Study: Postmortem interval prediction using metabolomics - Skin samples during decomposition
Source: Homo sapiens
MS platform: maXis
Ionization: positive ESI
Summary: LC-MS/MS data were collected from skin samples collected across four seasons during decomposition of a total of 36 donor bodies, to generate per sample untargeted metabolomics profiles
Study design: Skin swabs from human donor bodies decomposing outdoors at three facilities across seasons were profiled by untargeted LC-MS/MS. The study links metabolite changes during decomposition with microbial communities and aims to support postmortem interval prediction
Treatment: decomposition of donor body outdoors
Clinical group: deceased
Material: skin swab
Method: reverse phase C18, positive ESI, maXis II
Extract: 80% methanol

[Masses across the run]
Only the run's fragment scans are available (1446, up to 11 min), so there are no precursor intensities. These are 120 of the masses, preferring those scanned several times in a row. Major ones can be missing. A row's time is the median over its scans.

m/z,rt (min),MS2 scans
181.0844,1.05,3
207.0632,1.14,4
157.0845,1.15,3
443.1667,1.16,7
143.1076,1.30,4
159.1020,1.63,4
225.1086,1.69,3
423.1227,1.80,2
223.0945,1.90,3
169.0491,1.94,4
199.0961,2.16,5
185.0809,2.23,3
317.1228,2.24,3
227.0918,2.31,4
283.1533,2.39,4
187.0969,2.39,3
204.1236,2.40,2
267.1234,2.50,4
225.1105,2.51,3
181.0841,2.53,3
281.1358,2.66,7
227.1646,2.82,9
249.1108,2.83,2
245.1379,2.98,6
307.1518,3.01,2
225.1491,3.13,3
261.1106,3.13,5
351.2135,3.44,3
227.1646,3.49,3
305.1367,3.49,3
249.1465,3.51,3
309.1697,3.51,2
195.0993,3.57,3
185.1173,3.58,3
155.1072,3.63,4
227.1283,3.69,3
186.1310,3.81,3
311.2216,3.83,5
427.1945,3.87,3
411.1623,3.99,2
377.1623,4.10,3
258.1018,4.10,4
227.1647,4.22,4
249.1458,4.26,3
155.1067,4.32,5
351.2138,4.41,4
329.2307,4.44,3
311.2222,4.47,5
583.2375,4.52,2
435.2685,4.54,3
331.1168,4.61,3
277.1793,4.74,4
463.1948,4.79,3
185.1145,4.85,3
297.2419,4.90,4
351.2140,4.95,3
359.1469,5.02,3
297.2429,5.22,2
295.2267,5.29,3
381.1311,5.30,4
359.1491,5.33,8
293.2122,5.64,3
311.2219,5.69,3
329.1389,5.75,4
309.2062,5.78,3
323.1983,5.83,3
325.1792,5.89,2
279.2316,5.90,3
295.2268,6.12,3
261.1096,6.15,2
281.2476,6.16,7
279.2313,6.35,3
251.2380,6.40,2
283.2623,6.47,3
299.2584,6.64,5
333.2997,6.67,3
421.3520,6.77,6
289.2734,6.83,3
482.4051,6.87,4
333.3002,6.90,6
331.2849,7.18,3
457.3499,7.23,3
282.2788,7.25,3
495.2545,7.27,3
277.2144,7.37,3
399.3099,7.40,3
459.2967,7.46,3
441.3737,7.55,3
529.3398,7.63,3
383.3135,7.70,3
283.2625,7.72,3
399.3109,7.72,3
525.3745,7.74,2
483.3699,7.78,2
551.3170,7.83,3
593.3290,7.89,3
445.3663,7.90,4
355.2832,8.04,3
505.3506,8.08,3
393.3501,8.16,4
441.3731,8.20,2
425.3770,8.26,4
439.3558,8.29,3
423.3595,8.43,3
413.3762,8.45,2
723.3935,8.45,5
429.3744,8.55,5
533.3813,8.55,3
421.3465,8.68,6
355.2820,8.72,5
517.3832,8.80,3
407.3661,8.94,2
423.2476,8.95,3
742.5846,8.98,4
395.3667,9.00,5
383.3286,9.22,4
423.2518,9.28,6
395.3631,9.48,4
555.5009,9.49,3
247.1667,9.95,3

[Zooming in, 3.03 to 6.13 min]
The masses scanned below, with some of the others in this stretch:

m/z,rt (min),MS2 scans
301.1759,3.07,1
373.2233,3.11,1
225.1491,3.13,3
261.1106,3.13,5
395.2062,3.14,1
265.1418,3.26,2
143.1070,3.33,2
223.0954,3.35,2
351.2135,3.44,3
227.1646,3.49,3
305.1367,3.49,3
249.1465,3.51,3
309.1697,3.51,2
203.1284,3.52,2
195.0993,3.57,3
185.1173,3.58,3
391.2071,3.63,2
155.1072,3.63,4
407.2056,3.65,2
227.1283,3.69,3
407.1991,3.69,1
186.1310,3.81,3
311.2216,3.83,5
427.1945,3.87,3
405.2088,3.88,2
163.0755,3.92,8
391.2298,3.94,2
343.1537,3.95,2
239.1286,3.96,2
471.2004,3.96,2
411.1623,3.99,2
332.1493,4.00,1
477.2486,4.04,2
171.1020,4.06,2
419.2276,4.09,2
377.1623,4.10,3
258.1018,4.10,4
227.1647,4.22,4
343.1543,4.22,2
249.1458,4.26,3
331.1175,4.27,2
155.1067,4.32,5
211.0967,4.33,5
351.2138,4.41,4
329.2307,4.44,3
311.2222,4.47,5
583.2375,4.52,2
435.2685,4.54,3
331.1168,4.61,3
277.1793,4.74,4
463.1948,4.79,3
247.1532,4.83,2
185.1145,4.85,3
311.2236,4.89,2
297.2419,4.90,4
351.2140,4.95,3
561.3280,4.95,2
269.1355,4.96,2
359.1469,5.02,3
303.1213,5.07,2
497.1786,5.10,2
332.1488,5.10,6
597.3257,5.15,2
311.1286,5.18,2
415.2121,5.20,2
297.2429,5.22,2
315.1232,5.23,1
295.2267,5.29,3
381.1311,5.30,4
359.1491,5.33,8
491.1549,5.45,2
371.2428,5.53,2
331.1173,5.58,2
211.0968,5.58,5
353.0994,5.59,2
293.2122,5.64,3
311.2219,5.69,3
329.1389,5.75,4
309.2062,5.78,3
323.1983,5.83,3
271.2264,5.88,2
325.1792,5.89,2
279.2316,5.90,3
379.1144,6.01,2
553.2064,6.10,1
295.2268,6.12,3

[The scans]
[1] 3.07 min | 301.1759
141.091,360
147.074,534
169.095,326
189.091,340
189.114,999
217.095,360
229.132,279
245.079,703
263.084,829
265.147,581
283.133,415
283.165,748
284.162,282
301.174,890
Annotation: Mass differences fit H2O to 283.165. Formula: undetermined. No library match.

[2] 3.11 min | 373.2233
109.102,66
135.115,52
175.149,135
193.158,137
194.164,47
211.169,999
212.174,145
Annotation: Mass differences fit C6H10O5 to 211.169, C6H12O6 to 193.158. [M+H]+ of C19H32O7; a weak lead is CC1=C(CCC(C)OC2OC(CO)C(O)C(O)C2O)C(C)(C)CC(=O)C1 or something close to it. Estimated probability 0.54.

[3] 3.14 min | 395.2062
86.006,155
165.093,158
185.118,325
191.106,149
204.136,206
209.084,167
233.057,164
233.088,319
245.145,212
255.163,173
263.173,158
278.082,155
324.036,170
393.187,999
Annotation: Comes out with scan 2, and the two masses fit one molecule, C19H32O7, as [M+H]+ there and [M+Na]+ here. So this ion is probably C19H32NaO7+.

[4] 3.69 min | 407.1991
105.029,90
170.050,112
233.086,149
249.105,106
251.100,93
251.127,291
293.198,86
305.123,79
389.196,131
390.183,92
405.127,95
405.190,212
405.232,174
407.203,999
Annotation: Formula: undetermined. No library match.

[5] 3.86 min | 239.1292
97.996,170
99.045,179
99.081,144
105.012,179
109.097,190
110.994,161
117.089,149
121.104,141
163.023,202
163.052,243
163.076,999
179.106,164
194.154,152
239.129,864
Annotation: Composition C13H19O4+; not identified further. This scan alone may not settle the call.

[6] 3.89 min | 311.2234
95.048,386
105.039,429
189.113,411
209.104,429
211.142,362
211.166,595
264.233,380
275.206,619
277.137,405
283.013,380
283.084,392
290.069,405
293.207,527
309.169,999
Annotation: Ion formula probably C18H31O4+. This scan alone may not settle the call. Some main peaks are unassigned, so the spectrum may be mixed.

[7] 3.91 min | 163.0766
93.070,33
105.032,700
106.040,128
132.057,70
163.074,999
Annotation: Composition C10H11O2+; not identified further. This scan alone may not settle the call. Estimated probability 0.98.
Possible structures for C10H10O2 [M+H]+ (probability):
  Benzoylacetone, CC(=O)CC(=O)c1ccccc1: 44%
  Allyl benzoate, C=CCOC(=O)c1ccccc1: 9%
  something else: 47%

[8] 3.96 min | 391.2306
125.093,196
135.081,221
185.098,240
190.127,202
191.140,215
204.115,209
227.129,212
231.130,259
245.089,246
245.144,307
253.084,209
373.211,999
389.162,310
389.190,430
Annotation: Composition C19H35O8+; not identified further. This scan alone may not settle the call. Some main peaks are unassigned, so the spectrum may be mixed.

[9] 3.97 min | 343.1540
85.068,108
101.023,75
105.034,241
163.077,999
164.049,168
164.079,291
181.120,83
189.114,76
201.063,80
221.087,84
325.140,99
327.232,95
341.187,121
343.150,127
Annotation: [M+H]+ of C20H22O5; probably Di(propylene glycol) dibenzoate, CC(COCC(C)OC(=O)c1ccccc1)OC(=O)c1ccccc1 or a near isomer. Estimated probability 0.74.
Possible structures for C20H22O5 [M+H]+ (probability):
  Di(propylene glycol) dibenzoate, CC(COCC(C)OC(=O)c1ccccc1)OC(=O)c1ccccc1: 43%
  3-(3-benzoyloxypropoxy)propyl benzoate, O=C(OCCCOCCCOC(=O)c1ccccc1)c1ccccc1: 7%
  2-(2-benzoyloxypropoxy)propyl benzoate, CC(COC(=O)c1ccccc1)OCC(C)OC(=O)c1ccccc1: 6%
  something else: 44%

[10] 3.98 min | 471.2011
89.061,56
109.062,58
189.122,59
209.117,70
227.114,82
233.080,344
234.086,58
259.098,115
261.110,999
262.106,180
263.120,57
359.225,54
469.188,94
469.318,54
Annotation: C24H32NaO8+; most likely C24H32O8 as [M+Na]+. No structure assigned. This scan alone may not settle the call. Estimated probability 0.77.

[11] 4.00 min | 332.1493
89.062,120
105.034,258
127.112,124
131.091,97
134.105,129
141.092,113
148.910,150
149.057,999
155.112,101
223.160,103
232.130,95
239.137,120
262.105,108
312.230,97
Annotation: Composition C18H22NO5+; not identified further. This scan alone may not settle the call. Some main peaks are unassigned, so the spectrum may be mixed.

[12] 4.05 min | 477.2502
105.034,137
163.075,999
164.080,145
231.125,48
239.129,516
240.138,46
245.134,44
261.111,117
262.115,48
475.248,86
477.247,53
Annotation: Ion formula probably C26H37O8+. Estimated probability 0.85.

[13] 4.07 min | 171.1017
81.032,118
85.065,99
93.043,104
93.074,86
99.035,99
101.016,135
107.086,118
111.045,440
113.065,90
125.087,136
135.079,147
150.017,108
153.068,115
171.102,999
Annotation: Mass differences fit CH2O2 + H2O to 107.086. Composition C9H15O3+; not identified further. This scan alone may not settle the call.

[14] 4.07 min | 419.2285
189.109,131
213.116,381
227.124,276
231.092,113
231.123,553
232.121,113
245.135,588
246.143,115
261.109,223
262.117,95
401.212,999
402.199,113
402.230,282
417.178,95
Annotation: Composition C20H35O9+; not identified further. This scan alone may not settle the call.

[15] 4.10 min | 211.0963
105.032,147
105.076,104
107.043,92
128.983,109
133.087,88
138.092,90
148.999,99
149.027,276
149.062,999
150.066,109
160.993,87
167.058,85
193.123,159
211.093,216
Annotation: Likely 2-(2-Hydroxyethoxy)ethyl benzoate, O=C(OCCOCCO)c1ccccc1 (C11H14O4, [M+H]+). This scan alone may not settle the call. Estimated probability 0.77.
Possible structures for C11H14O4 [M+H]+ (probability):
  2-(2-Hydroxyethoxy)ethyl benzoate, O=C(OCCOCCO)c1ccccc1: 77%
  something else: 23%

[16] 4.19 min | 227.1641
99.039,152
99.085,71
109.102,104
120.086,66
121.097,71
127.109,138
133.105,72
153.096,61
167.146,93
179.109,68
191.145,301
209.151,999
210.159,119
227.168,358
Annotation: Mass differences fit 2 H2O to 191.145. C13H23O3+; most likely C13H22O3 as [M+H]+. No structure assigned.

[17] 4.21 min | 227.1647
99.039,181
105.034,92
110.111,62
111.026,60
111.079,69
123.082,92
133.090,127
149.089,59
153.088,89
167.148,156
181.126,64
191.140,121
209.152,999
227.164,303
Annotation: C13H23O3+; most likely C13H22O3 as [M+H]+. No structure assigned. Estimated probability 0.79.
Possible structures for C13H22O3 [M+H]+ (probability):
  3-acetyl-5,5-dimethyl-4-pentyloxolan-2-one, CCCCCC1C(C(C)=O)C(=O)OC1(C)C: 10%
  CCC(=O)C(C)C1OC2(C)CCC(O2)C1C: 5%
  CC12CCC(O)C(C)(C)C13CCC(C2)OO3: 3%
  something else: 82%

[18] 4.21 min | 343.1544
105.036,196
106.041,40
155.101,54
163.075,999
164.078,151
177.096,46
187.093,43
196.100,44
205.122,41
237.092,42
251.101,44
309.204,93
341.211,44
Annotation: Tentatively Di(propylene glycol) dibenzoate, CC(COCC(C)OC(=O)c1ccccc1)OC(=O)c1ccccc1 (C20H22O5, [M+H]+). Estimated probability 0.63.
Possible structures for C20H22O5 [M+H]+ (probability):
  Di(propylene glycol) dibenzoate, CC(COCC(C)OC(=O)c1ccccc1)OC(=O)c1ccccc1: 63%
  2-(2-benzoyloxypropoxy)propyl benzoate, CC(COC(=O)c1ccccc1)OCC(C)OC(=O)c1ccccc1: 8%
  3-(3-benzoyloxypropoxy)propyl benzoate, O=C(OCCCOCCCOC(=O)c1ccccc1)c1ccccc1: 6%
  something else: 23%

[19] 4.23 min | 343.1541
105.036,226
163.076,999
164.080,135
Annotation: Likely Di(propylene glycol) dibenzoate, CC(COCC(C)OC(=O)c1ccccc1)OC(=O)c1ccccc1 (C20H22O5, [M+H]+). This scan alone may not settle the call. Estimated probability 0.72.
Possible structures for C20H22O5 [M+H]+ (probability):
  Di(propylene glycol) dibenzoate, CC(COCC(C)OC(=O)c1ccccc1)OC(=O)c1ccccc1: 72%
  2-(2-benzoyloxypropoxy)propyl benzoate, CC(COC(=O)c1ccccc1)OCC(C)OC(=O)c1ccccc1: 4%
  something else: 24%

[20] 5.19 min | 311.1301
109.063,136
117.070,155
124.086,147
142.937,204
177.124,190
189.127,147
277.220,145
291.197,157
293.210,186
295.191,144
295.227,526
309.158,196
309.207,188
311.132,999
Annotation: Fragments with one fitting formula: 117.070 C9H9+. Formula: undetermined. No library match.

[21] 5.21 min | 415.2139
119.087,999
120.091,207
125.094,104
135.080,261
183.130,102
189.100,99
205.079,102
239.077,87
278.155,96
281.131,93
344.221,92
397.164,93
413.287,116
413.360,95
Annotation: C24H31O6+; most likely C24H30O6 as [M+H]+. No structure assigned. This scan alone may not settle the call. Estimated probability 0.74.

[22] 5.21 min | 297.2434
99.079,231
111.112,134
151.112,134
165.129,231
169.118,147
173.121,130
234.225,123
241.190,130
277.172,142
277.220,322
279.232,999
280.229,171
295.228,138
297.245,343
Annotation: Mass differences fit H2O to 279.232. Ion formula probably C18H33O3+.

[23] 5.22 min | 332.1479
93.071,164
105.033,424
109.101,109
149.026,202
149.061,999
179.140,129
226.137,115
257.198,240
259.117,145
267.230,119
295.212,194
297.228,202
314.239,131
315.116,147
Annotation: Ion formula probably C18H22NO5+. Estimated probability 0.54.

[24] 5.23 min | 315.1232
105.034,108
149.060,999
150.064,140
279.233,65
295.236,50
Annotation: C18H19O5+; most likely C18H18O5 as [M+H]+. No structure assigned. This scan alone may not settle the call. Estimated probability 0.74.
Possible structures for C18H18O5 [M+H]+ (probability):
  Diethylene glycol dibenzoate, O=C(OCCOCCOC(=O)c1ccccc1)c1ccccc1: 31%
  something else: 69%

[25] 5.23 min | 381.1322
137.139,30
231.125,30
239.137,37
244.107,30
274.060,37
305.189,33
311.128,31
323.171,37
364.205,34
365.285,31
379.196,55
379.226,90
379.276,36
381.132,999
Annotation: Ion formula probably C20H22NaO6+. This ion alone may not settle the call.

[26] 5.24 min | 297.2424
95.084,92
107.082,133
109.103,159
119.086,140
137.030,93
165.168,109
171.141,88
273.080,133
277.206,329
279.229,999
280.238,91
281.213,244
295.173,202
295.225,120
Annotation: Ion formula probably C18H33O3+. Estimated probability 0.88.

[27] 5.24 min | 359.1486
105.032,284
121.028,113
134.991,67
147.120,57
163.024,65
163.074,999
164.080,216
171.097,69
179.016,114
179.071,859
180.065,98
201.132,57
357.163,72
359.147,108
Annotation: C20H23O6+; most likely C20H22O6 as [M+H]+. No structure assigned. Estimated probability 0.88. Likely class: Benzene and substituted derivatives.

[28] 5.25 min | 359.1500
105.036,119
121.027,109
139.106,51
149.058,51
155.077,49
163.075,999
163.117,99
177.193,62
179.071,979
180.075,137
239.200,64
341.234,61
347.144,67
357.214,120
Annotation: C20H23O6+; most likely C20H22O6 as [M+H]+. No structure assigned. This scan alone may not settle the call. Estimated probability 0.75.

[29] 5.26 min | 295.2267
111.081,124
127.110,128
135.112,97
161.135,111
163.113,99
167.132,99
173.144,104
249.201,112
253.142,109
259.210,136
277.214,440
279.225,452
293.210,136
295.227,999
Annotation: Ion formula probably C18H31O3+.

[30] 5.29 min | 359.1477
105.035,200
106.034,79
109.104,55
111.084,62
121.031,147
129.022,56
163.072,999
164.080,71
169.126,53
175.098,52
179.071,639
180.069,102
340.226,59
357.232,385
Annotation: C20H23O6+; most likely C20H22O6 as [M+H]+. No structure assigned. Some main peaks are unassigned, so the spectrum may be mixed.

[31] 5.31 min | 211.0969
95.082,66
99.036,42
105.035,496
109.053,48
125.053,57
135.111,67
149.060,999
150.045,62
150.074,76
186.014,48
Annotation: Likely 2-(2-Hydroxyethoxy)ethyl benzoate, O=C(OCCOCCO)c1ccccc1 (C11H14O4, [M+H]+). Estimated probability 0.77. Likely class: Benzene and substituted derivatives. This scan alone may not settle the call.
Possible structures for C11H14O4 [M+H]+ (probability):
  2-(2-Hydroxyethoxy)ethyl benzoate, O=C(OCCOCCO)c1ccccc1: 77%
  something else: 23%

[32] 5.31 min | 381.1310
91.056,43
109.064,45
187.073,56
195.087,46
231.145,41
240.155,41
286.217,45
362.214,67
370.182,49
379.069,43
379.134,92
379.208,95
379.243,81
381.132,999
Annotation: Comes out with scan 27, and together they fit one molecule, C20H22O6, as [M+H]+ there and [M+Na]+ here. The ion is then C20H22NaO6+.

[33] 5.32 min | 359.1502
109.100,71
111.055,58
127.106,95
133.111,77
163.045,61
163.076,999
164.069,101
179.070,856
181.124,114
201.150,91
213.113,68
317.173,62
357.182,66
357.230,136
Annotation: C20H23O6+; most likely C20H22O6 as [M+H]+. No structure assigned. This scan alone may not settle the call. Estimated probability 0.75.

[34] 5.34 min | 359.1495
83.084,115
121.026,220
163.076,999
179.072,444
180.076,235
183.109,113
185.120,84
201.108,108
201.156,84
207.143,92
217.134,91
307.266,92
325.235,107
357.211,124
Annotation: C20H23O6+; most likely C20H22O6 as [M+H]+. No structure assigned. Estimated probability 0.74.

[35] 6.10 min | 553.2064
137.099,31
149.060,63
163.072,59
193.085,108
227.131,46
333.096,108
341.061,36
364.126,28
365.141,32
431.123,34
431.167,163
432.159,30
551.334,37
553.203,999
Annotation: Formula: undetermined. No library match.

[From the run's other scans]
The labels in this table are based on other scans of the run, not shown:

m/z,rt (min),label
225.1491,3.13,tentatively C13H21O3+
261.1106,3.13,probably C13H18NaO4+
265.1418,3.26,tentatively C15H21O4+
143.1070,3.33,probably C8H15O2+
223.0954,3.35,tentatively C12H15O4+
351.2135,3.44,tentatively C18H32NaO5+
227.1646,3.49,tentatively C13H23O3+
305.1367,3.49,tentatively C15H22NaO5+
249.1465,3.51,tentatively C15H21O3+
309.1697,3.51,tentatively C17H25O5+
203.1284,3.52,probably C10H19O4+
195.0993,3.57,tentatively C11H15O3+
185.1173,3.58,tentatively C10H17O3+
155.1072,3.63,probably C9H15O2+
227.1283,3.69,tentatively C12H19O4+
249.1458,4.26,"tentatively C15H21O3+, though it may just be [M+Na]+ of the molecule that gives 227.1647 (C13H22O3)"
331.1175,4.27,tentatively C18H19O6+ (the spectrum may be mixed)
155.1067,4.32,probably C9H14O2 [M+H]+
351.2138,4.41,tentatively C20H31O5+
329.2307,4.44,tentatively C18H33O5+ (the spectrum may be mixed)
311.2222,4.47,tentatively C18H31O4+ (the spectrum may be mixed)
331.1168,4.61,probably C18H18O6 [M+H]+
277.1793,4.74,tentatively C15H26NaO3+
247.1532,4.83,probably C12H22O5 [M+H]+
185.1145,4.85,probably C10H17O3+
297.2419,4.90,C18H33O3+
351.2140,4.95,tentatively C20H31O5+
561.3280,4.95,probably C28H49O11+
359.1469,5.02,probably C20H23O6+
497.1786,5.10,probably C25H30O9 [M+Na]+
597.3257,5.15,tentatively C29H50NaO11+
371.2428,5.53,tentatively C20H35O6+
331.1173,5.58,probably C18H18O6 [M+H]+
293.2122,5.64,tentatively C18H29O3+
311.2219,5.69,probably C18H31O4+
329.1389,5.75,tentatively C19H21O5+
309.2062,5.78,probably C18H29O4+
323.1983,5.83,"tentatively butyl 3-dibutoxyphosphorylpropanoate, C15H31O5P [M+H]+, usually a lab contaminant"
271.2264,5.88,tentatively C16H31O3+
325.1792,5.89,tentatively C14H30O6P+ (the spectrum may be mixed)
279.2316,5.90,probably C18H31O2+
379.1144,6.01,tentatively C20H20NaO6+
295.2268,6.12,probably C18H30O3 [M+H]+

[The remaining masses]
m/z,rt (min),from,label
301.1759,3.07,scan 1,no label
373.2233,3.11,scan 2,"tentatively CC1=C(CCC(C)OC2OC(CO)C(O)C(O)C2O)C(C)(C)CC(=O)C1 or an isomer, C19H32O7 [M+H]+"
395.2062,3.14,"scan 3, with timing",probably [M+Na]+ of the molecule that gives 373.2233 (C19H32O7)
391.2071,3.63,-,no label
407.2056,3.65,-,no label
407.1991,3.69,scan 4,no label
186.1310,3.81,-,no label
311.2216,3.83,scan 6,tentatively C18H31O4+ (the spectrum may be mixed)
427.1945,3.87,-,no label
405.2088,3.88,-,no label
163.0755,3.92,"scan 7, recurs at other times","probably C10H11O2+ (perhaps background, or a peak's tail)"
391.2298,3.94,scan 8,probably C19H35O8+ (the spectrum may be mixed)
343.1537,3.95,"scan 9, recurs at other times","likely Di(propylene glycol) dibenzoate or an isomer, C20H22O5 [M+H]+, usually a lab contaminant (perhaps background, or a peak's tail)"
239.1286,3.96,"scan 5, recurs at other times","probably C13H19O4+ (perhaps background, or a peak's tail)"
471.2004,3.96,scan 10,probably C24H32O8 [M+Na]+
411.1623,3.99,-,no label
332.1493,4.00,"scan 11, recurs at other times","probably C18H22NO5+ (the spectrum may be mixed) (perhaps background, or a peak's tail)"
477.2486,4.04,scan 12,tentatively C26H37O8+
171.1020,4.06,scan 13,probably C9H15O3+
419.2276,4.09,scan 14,probably C20H35O9+
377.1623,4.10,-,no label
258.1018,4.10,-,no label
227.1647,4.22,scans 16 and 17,probably C13H22O3 [M+H]+
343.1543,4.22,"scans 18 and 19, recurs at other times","likely Di(propylene glycol) dibenzoate, C20H22O5 [M+H]+, usually a lab contaminant (perhaps background, or a peak's tail)"
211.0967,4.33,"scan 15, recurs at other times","likely 2-(2-Hydroxyethoxy)ethyl benzoate, C11H14O4 [M+H]+, usually a lab contaminant (perhaps background, or a peak's tail)"
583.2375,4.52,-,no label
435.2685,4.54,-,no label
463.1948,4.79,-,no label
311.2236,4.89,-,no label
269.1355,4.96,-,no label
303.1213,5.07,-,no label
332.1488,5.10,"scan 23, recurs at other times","tentatively C18H22NO5+ (perhaps background, or a peak's tail)"
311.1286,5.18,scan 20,no label
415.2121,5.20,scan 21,probably C24H30O6 [M+H]+
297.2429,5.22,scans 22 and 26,tentatively C18H33O3+
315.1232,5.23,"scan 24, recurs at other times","probably C18H18O5 [M+H]+ (perhaps background, or a peak's tail)"
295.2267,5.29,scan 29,tentatively C18H31O3+
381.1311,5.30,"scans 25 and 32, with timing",probably [M+Na]+ of the molecule that gives 359.1491 (C20H22O6)
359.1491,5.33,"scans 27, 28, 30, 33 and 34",probably C20H22O6 [M+H]+
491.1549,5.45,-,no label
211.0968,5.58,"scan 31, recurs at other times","likely 2-(2-Hydroxyethoxy)ethyl benzoate, C11H14O4 [M+H]+, usually a lab contaminant (perhaps background, or a peak's tail)"
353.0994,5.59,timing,probably [M+Na]+ of the molecule that gives 331.1173 (C18H18O6)
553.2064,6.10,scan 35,no label

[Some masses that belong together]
- At 3.11 min, 2 masses probably come from one molecule, tentatively CC1=C(CCC(C)OC2OC(CO)C(O)C(O)C2O)C(C)(C)CC(=O)C1 or an isomer (C19H32O7): 373.2233 [M+H]+ and 395.2062 [M+Na]+.
- At 5.33 min, 2 masses probably come from one molecule, C20H22O6: 359.1491 [M+H]+ and 381.1311 [M+Na]+.
- At 5.58 min, 2 masses probably come from one molecule, C18H18O6: 331.1173 [M+H]+ and 353.0994 [M+Na]+.